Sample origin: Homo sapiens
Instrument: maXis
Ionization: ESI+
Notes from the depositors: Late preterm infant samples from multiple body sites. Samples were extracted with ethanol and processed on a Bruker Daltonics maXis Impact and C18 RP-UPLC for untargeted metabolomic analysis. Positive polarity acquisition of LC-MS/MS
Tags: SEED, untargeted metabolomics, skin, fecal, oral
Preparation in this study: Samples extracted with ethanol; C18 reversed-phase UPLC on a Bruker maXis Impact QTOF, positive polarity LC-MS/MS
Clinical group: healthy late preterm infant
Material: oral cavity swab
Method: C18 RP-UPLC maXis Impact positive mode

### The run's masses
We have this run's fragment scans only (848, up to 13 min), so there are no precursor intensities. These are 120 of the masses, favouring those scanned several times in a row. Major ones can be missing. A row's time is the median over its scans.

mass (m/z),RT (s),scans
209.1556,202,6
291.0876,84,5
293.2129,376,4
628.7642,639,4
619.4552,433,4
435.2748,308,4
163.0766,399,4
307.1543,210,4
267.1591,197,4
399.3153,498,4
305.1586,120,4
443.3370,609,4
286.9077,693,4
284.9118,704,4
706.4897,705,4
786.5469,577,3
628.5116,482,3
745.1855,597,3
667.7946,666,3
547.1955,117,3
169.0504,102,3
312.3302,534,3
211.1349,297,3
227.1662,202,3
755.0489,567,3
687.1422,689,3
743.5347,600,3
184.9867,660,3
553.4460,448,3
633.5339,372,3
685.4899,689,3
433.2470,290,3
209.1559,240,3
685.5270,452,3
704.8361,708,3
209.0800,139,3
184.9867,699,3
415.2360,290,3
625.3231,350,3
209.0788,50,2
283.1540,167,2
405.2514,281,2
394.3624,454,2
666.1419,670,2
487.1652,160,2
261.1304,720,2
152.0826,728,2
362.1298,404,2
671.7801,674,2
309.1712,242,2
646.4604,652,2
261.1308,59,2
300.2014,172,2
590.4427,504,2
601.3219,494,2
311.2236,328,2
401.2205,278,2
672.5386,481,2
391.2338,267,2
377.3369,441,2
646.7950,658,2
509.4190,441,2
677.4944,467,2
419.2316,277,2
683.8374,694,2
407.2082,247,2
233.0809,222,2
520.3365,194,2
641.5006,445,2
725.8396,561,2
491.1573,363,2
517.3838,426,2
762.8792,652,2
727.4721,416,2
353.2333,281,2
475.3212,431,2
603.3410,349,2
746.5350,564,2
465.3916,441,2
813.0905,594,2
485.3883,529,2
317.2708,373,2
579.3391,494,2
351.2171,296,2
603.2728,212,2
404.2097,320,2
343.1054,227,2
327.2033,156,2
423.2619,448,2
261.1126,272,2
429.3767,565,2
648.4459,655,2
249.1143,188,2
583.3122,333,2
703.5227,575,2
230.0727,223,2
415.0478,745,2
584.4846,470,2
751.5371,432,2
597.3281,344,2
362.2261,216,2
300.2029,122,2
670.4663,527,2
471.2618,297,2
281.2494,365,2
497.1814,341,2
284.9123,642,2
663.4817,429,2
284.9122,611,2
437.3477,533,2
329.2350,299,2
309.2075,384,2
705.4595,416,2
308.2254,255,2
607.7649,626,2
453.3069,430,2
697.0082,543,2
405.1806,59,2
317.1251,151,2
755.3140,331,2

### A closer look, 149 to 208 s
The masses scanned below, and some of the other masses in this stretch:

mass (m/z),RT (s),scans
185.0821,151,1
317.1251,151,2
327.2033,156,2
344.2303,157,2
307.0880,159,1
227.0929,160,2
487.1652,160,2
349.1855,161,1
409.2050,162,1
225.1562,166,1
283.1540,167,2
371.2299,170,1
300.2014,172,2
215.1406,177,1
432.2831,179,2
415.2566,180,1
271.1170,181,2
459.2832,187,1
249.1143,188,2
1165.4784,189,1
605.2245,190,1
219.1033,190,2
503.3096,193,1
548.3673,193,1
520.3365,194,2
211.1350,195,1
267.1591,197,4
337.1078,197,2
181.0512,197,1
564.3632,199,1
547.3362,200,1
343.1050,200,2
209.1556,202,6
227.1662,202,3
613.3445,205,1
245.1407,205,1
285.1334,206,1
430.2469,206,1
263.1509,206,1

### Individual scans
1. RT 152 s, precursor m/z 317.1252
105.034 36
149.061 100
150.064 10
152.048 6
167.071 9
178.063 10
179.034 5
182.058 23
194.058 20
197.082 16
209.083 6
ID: Likely formula C14H20O8 ([M+H]+, ion C14H21O8+). A better scan would help confirm this.
Peak assignments:
  105.034: C7H5O+
  149.061: C9H9O2+
  167.071: C9H11O3+
  197.082: C10H13O4+
  209.083: C11H13O4+

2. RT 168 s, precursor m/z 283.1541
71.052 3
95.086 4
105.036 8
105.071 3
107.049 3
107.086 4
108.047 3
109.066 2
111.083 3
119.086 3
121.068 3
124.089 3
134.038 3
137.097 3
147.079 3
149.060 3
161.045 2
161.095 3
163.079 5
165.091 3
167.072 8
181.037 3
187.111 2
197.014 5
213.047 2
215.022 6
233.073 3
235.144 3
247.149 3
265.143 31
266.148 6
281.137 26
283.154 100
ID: Best ion formula, uncertain: C15H23O5+.
Peak assignments:
  95.086: C7H11+
  105.036: C7H5O+
  105.071: C8H9+
  107.049: C7H7O+
  107.086: C8H11+
  109.066: C7H9O+
  119.086: C9H11+
  137.097: C9H13O+
  149.060: C9H9O2+
  161.045: C6H9O5+
  161.095: C11H13O+
  165.091: C10H13O2+
  167.072: C9H11O3+
  187.111: C13H15O+
  265.143: C15H21O4+
  283.154: C15H23O5+ (precursor)

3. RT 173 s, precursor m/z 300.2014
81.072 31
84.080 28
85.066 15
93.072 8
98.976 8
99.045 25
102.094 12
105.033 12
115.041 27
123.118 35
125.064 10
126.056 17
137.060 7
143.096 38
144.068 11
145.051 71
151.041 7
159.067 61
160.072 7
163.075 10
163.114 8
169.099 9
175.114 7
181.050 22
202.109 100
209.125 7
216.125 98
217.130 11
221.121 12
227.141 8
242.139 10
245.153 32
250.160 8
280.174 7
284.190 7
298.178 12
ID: Low-mass fragments fit 123.118 C9H15+, 102.094 C5H12NO+, 93.072 C7H9+, 84.080 C5H10N+, 81.072 C6H9+. Possible markers: 84.080 (lysine or pipecolate immonium).

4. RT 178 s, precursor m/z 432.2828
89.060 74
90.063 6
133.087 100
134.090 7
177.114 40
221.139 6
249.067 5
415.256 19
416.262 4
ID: Likely Nonaethylene glycol, OCCOCCOCCOCCOCCOCCOCCOCCOCCO (C18H38O10, [M+NH4]+). Likely class: Organooxygen compounds.
Structure candidates for C18H38O10 [M+NH4]+, most likely first:
  0.87 Nonaethylene glycol, OCCOCCOCCOCCOCCOCCOCCOCCOCCO
  0.13 not listed
Peak assignments:
  89.060: C4H9O2+ (*CCOCCO)
  133.087: C6H13O3+ (*CCOCCOCCO)
  177.114: C8H17O4+ (*CCOCCOCCOCCO)
  221.139: C10H21O5+ (*CCOCCOCCOCCOCCO)
  415.256: C18H39O10+

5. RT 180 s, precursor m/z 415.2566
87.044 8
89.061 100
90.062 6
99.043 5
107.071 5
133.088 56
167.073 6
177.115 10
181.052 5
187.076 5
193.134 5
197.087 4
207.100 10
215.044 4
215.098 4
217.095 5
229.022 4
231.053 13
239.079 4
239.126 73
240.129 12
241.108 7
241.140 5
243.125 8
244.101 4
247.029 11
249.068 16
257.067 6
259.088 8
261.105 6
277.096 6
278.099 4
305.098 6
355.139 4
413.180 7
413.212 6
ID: Appears at about the same time as scan 4, and the two masses fit one molecule, C18H38O10, as [M+NH4]+ there and [M+H]+ here. Likely Nonaethylene glycol, OCCOCCOCCOCCOCCOCCOCCOCCOCCO (C18H38O10, [M+H]+). A better scan would help confirm this.
Structure candidates for C18H38O10 [M+H]+, most likely first:
  0.76 Nonaethylene glycol, OCCOCCOCCOCCOCCOCCOCCOCCOCCO
  0.24 not listed
Peak assignments:
  87.044: C4H7O2+
  89.061: C4H9O2+ (*CCOCCO)
  99.043: C5H7O2+
  107.071: C4H11O3+ (*OCCOCCO)
  133.088: C6H13O3+ (*CCOCCOCCO)
  167.073: C9H11O3+
  177.115: C8H17O4+ (*CCOCCOCCOCCO)
  181.052: C9H9O4+
  187.076: C12H11O2+

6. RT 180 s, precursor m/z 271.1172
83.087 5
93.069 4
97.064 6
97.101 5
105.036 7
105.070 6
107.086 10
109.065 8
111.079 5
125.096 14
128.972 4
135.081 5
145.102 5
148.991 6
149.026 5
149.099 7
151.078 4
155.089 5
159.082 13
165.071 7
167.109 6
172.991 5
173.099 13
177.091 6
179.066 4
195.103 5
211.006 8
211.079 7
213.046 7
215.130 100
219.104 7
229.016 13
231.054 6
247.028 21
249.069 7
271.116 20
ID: Tentative formulas, best first: C13H19O6+, score 0.57. The first would be C13H18O6 as [M+H]+. Under C13H19O6+: fragments: 215.130 C11H19O4+, 195.103 C11H15O3+, 177.091 C11H13O2+, 173.099 C12H13O+, 167.109 C10H15O2+, 159.082 C11H11O+, 151.078 C9H11O2+, 149.099 C10H13O+, 149.026 C8H5O3+, 145.102 C11H13+, 135.081 C9H11O+, 125.096 C8H13O+, 111.079 C7H11O+, 109.065 C7H9O+, 107.086 C8H11+, 105.070 C8H9+, 105.036 C7H5O+, 97.101 C7H13+, 97.064 C6H9O+, 93.069 C7H9+, 83.087 C6H11+.

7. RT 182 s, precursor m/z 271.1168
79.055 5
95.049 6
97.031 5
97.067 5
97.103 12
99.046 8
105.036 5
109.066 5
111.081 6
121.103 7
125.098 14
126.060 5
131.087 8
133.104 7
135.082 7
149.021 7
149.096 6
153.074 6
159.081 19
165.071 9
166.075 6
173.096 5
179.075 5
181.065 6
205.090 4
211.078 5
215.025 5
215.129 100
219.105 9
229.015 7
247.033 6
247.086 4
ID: Tentative formulas, best first: C13H19O6+, score 0.55. The first would be C13H18O6 as [M+H]+. Under C13H19O6+: assigned product ions: 215.129 C11H19O4+, 181.065 C13H9O+, 173.096 C12H13O+, 159.081 C11H11O+, 149.096 C10H13O+, 135.082 C9H11O+, 133.104 C10H13+, 131.087 C10H11+, 125.098 C8H13O+, 121.103 C9H13+, 111.081 C7H11O+, 109.066 C7H9O+, 105.036 C7H5O+, 99.046 C5H7O2+, 97.103 C7H13+, 97.031 C5H5O2+, 95.049 C6H7O+, 79.055 C6H7+.

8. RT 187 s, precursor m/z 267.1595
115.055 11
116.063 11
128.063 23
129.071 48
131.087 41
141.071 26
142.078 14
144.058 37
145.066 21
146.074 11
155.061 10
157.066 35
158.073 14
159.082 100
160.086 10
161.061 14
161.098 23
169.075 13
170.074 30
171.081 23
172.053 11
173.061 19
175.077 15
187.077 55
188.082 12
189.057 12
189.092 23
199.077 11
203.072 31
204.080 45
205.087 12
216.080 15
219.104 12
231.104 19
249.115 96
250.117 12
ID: Best ion formula, uncertain: C15H23O4+. A better scan would help confirm this.

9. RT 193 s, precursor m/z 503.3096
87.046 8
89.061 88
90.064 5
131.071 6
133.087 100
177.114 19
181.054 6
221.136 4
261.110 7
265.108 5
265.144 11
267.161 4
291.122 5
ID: C22H46O12, seen as [M+H]+. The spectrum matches undecaethylene glycol, O(CCOCCOCCO)CCOCCOCCOCCOCCOCCOCCOCCO (MSI level 2).
Peak assignments:
  87.046: C4H7O2+
  89.061: C4H9O2+ (*CCOCCO)
  131.071: C6H11O3+
  133.087: C6H13O3+ (*CCOCCOCCO)
  177.114: C8H17O4+ (*CCOCCOCCOCCO)
  221.136: C17H17+

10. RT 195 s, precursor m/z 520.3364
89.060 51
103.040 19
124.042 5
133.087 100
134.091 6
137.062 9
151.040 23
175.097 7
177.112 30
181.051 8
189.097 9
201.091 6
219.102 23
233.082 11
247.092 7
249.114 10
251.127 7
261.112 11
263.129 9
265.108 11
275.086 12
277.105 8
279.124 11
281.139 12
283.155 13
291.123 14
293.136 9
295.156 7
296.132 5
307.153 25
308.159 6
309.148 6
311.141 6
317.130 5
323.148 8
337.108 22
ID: Comes out with scan 9, and together they fit one molecule, C22H46O12, as [M+H]+ there and [M+NH4]+ here. Likely undecaethylene glycol, OCCOCCOCCOCCOCCOCCOCCOCCOCCOCCOCCO (C22H46O12, [M+NH4]+).
Structure candidates for C22H46O12 [M+NH4]+, most likely first:
  0.83 undecaethylene glycol, OCCOCCOCCOCCOCCOCCOCCOCCOCCOCCOCCO
  0.17 not listed
Peak assignments:
  89.060: C4H9O2+ (*CCOCCO)
  103.040: C4H7O3+
  133.087: C6H13O3+ (*CCOCCOCCO)
  137.062: C8H9O2+
  151.040: C8H7O3+
  175.097: C8H15O4+
  177.112: C8H17O4+ (*CCOCCOCCOCCO)
  181.051: C9H9O4+
  201.091: C13H13O2+
  219.102: C13H15O3+
  233.082: C13H13O4+
  249.114: C14H17O4+
  251.127: C14H19O4+
  261.112: C15H17O4+
  263.129: C15H19O4+
  265.108: C14H17O5+
  279.124: C15H19O5+
  281.139: C15H21O5+
  283.155: C15H23O5+

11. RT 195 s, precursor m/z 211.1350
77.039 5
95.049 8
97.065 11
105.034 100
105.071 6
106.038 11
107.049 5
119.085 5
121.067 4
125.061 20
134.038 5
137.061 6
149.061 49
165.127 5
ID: Likely formula C12H18O3 ([M+H]+, ion C12H19O3+). A better scan would help confirm this.
Peak assignments:
  77.039: C6H5+
  95.049: C6H7O+
  97.065: C6H9O+
  105.034: C7H5O+
  105.071: C8H9+
  107.049: C7H7O+
  119.085: C9H11+
  121.067: C8H9O+
  125.061: C7H9O2+
  137.061: C8H9O2+
  149.061: C9H9O2+
  165.127: C11H17O+

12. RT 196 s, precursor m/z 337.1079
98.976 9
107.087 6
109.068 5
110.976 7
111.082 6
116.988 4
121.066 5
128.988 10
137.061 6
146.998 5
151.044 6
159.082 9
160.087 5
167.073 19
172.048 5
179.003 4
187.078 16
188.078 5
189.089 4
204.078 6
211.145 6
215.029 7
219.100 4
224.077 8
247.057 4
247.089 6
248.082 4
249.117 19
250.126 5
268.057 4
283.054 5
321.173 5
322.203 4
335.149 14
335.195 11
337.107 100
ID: Best ion formula, uncertain: C18H18NaO5+. A better scan would help confirm this.

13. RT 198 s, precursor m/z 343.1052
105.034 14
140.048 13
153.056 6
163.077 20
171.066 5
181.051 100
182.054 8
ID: [M+H-H2O]+ of C15H20O10; a weak lead is COc1cc(C(=O)OCC2OC(O)C(O)C(O)C2O)cc(OC)c1O or something close to it.
Structure candidates for C15H20O10 [M+H-H2O]+, most likely first:
  0.30 COc1cc(C(=O)OCC2OC(O)C(O)C(O)C2O)cc(OC)c1O
  0.08 Benzoic acid + 1O, 2MeO, O-Hex, COc1cc(C(=O)OC2OC(CO)C(O)C(O)C2O)cc(OC)c1O
  0.05 COc1cc(C(=O)OC2C(O)OC(CO)C(O)C2O)cc(OC)c1O
  0.04 COc1cc(C(=O)OC2C(O)C(O)OC(CO)C2O)cc(OC)c1O (in silico)
  0.53 not listed
Peak assignments:
  105.034: C7H5O+
  153.056: C8H9O3+
  163.077: C10H11O2+
  171.066: C8H11O4+
  181.051: C9H9O4+

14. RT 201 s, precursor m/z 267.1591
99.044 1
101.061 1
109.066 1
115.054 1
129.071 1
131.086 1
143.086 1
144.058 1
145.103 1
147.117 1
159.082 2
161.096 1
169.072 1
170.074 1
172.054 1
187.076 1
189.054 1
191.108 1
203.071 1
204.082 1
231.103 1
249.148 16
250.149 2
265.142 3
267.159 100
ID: Likely formula C13H24O4 ([M+Na]+, ion C13H24NaO4+).
Structure candidates for C13H24O4 [M+Na]+, most likely first:
  0.27 Brassylic acid, O=C(O)CCCCCCCCCCCC(=O)O
  0.73 not listed
Peak assignments:
  99.044: C5H7O2+
  101.061: C5H9O2+
  109.066: C7H9O+
  129.071: C10H9+
  131.086: C10H11+
  143.086: C11H11+
  145.103: C11H13+
  249.148: C13H22NaO3+
  267.159: C13H24NaO4+ (precursor)

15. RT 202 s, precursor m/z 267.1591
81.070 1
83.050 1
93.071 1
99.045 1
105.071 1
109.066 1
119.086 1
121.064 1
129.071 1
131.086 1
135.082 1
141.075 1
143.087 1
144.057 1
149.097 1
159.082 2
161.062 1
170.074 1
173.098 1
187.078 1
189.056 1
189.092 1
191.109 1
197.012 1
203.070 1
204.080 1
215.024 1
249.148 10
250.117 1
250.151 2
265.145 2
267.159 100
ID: Likely formula C13H24O4 ([M+Na]+, ion C13H24NaO4+).
Structure candidates for C13H24O4 [M+Na]+, most likely first:
  0.27 Brassylic acid, O=C(O)CCCCCCCCCCCC(=O)O
  0.73 not listed
Peak assignments:
  81.070: C6H9+
  83.050: C5H7O+
  93.071: C7H9+
  99.045: C5H7O2+
  105.071: C8H9+
  109.066: C7H9O+
  119.086: C9H11+
  129.071: C10H9+
  135.082: C9H11O+
  143.087: C11H11+
  249.148: C13H22NaO3+
  267.159: C13H24NaO4+ (precursor)

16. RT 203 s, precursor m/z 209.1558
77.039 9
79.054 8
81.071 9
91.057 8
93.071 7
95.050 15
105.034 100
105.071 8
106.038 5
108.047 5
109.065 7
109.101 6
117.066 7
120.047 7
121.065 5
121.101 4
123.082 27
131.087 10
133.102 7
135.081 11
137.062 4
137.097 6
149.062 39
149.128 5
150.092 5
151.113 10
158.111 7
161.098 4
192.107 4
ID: Best ion formula, uncertain: C13H21O2+.
Peak assignments:
  77.039: C6H5+
  79.054: C6H7+
  81.071: C6H9+
  93.071: C7H9+
  95.050: C6H7O+
  105.034: C7H5O+
  105.071: C8H9+
  109.065: C7H9O+
  109.101: C8H13+
  121.065: C8H9O+
  121.101: C9H13+
  123.082: C8H11O+
  131.087: C10H11+
  133.102: C10H13+
  135.081: C9H11O+
  137.062: C8H9O2+
  137.097: C9H13O+
  151.113: C10H15O+
  161.098: C11H13O+

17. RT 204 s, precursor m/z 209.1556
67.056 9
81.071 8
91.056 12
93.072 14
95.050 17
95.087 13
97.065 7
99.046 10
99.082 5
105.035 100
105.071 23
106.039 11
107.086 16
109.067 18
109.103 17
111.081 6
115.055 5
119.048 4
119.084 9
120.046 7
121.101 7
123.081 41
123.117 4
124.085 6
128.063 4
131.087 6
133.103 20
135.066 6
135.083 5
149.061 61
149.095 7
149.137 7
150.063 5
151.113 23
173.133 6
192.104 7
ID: Likely formula C13H20O2 ([M+H]+, ion C13H21O2+).
Structure candidates for C13H20O2 [M+H]+, most likely first:
  0.12 CC(=O)C=CC12OC1(C)CCCC2(C)C
  0.06 CC1=CC(=O)CC(C)(C)C1C=CC(C)O
  0.82 not listed
Peak assignments:
  67.056: C5H7+
  81.071: C6H9+
  91.056: C7H7+
  93.072: C7H9+
  95.050: C6H7O+
  95.087: C7H11+
  97.065: C6H9O+
  99.046: C5H7O2+
  99.082: C6H11O+
  105.035: C7H5O+
  105.071: C8H9+
  107.086: C8H11+
  109.067: C7H9O+
  109.103: C8H13+
  111.081: C7H11O+
  121.101: C9H13+
  123.081: C8H11O+
  123.117: C9H15+
  131.087: C10H11+
  133.103: C10H13+
  135.083: C9H11O+
  151.113: C10H15O+
  173.133: C13H17+

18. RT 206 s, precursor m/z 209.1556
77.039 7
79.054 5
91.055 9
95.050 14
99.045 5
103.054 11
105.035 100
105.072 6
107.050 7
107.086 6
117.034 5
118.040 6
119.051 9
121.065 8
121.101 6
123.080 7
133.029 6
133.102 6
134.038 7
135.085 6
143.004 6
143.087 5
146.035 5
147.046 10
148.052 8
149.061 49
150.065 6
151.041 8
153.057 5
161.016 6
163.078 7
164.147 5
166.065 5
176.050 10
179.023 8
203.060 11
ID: Ion formula C13H21O2+; adduct and structure open. A better scan would help confirm this.
Peak assignments:
  77.039: C6H5+
  79.054: C6H7+
  91.055: C7H7+
  95.050: C6H7O+
  99.045: C5H7O2+
  103.054: C8H7+
  105.035: C7H5O+
  105.072: C8H9+
  107.050: C7H7O+
  107.086: C8H11+
  121.065: C8H9O+
  121.101: C9H13+
  123.080: C8H11O+
  133.102: C10H13+
  143.087: C11H11+

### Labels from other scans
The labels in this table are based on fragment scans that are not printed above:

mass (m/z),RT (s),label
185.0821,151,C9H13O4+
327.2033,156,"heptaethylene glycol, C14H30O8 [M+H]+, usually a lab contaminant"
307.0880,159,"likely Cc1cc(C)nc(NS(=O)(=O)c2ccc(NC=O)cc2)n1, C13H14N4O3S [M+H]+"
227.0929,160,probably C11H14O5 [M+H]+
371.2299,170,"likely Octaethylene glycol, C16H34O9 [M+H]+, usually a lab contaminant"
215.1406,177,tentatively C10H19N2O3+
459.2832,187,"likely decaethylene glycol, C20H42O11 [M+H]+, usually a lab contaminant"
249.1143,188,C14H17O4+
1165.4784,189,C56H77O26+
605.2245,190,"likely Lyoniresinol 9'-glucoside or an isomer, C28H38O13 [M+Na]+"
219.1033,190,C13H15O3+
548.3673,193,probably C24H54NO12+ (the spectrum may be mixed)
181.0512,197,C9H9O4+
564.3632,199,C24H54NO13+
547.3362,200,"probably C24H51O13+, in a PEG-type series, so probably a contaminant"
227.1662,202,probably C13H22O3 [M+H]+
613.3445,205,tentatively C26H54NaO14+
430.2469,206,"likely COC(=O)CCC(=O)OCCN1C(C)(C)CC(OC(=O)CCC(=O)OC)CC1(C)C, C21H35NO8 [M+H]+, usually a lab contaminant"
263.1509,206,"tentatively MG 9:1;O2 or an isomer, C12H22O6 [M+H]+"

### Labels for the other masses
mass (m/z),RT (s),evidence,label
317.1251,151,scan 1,probably C14H20O8 [M+H]+
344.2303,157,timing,"probably [M+NH4]+ of the molecule that gives 327.2033 (heptaethylene glycol), usually a lab contaminant"
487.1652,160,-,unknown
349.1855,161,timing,"probably [M+Na]+ of the molecule that gives 327.2033 (heptaethylene glycol), usually a lab contaminant"
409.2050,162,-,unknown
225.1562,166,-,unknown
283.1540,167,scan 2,tentatively C15H23O5+
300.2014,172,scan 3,unknown
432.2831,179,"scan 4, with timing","probably [M+NH4]+ of the molecule that gives 415.2566 (likely Nonaethylene glycol), usually a lab contaminant"
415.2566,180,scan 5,"likely Nonaethylene glycol, C18H38O10 [M+H]+, usually a lab contaminant"
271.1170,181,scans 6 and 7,unknown
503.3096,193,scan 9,"putatively undecaethylene glycol, C22H46O12 [M+H]+, usually a lab contaminant"
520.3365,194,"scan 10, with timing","probably [M+NH4]+ of the molecule that gives 503.3096 (putatively undecaethylene glycol), usually a lab contaminant"
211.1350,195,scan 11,probably C12H18O3 [M+H]+
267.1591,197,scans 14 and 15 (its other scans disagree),probably C13H24O4 [M+Na]+
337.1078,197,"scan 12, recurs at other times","tentatively C18H18NaO5+ (perhaps background, or a peak's tail)"
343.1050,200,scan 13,"tentatively COc1cc(C(=O)OCC2OC(O)C(O)C(O)C2O)cc(OC)c1O or an isomer, C15H20O10 [M+H-H2O]+"
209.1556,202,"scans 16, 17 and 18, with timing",probably [M+H-H2O]+ of the molecule that gives 227.1662 (C13H22O3)
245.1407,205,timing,probably [M+H-H2O]+ of the molecule that gives 263.1509 (tentatively MG 9:1;O2 or an isomer)
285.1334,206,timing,probably [M+Na]+ of the molecule that gives 263.1509 (tentatively MG 9:1;O2 or an isomer)

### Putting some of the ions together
- At 156 s, 3 masses probably come from one molecule, heptaethylene glycol (C14H30O8), usually a lab contaminant: 327.2033 [M+H]+, 349.1855 [M+Na]+ and 344.2303 [M+NH4]+.
- At 180 s, 2 masses probably come from one molecule, likely Nonaethylene glycol (C18H38O10), usually a lab contaminant: 415.2566 [M+H]+ and 432.2831 [M+NH4]+.
- At 193 s, 2 masses probably come from one molecule, putatively undecaethylene glycol (C22H46O12), usually a lab contaminant: 503.3096 [M+H]+ and 520.3365 [M+NH4]+.
- At 202 s, 2 masses probably come from one molecule, C13H22O3: 227.1662 [M+H]+ and 209.1556 [M+H-H2O]+.
- At 206 s, 3 masses probably come from one molecule, tentatively MG 9:1;O2 or an isomer (C12H22O6): 263.1509 [M+H]+, 285.1334 [M+Na]+ and 245.1407 [M+H-H2O]+.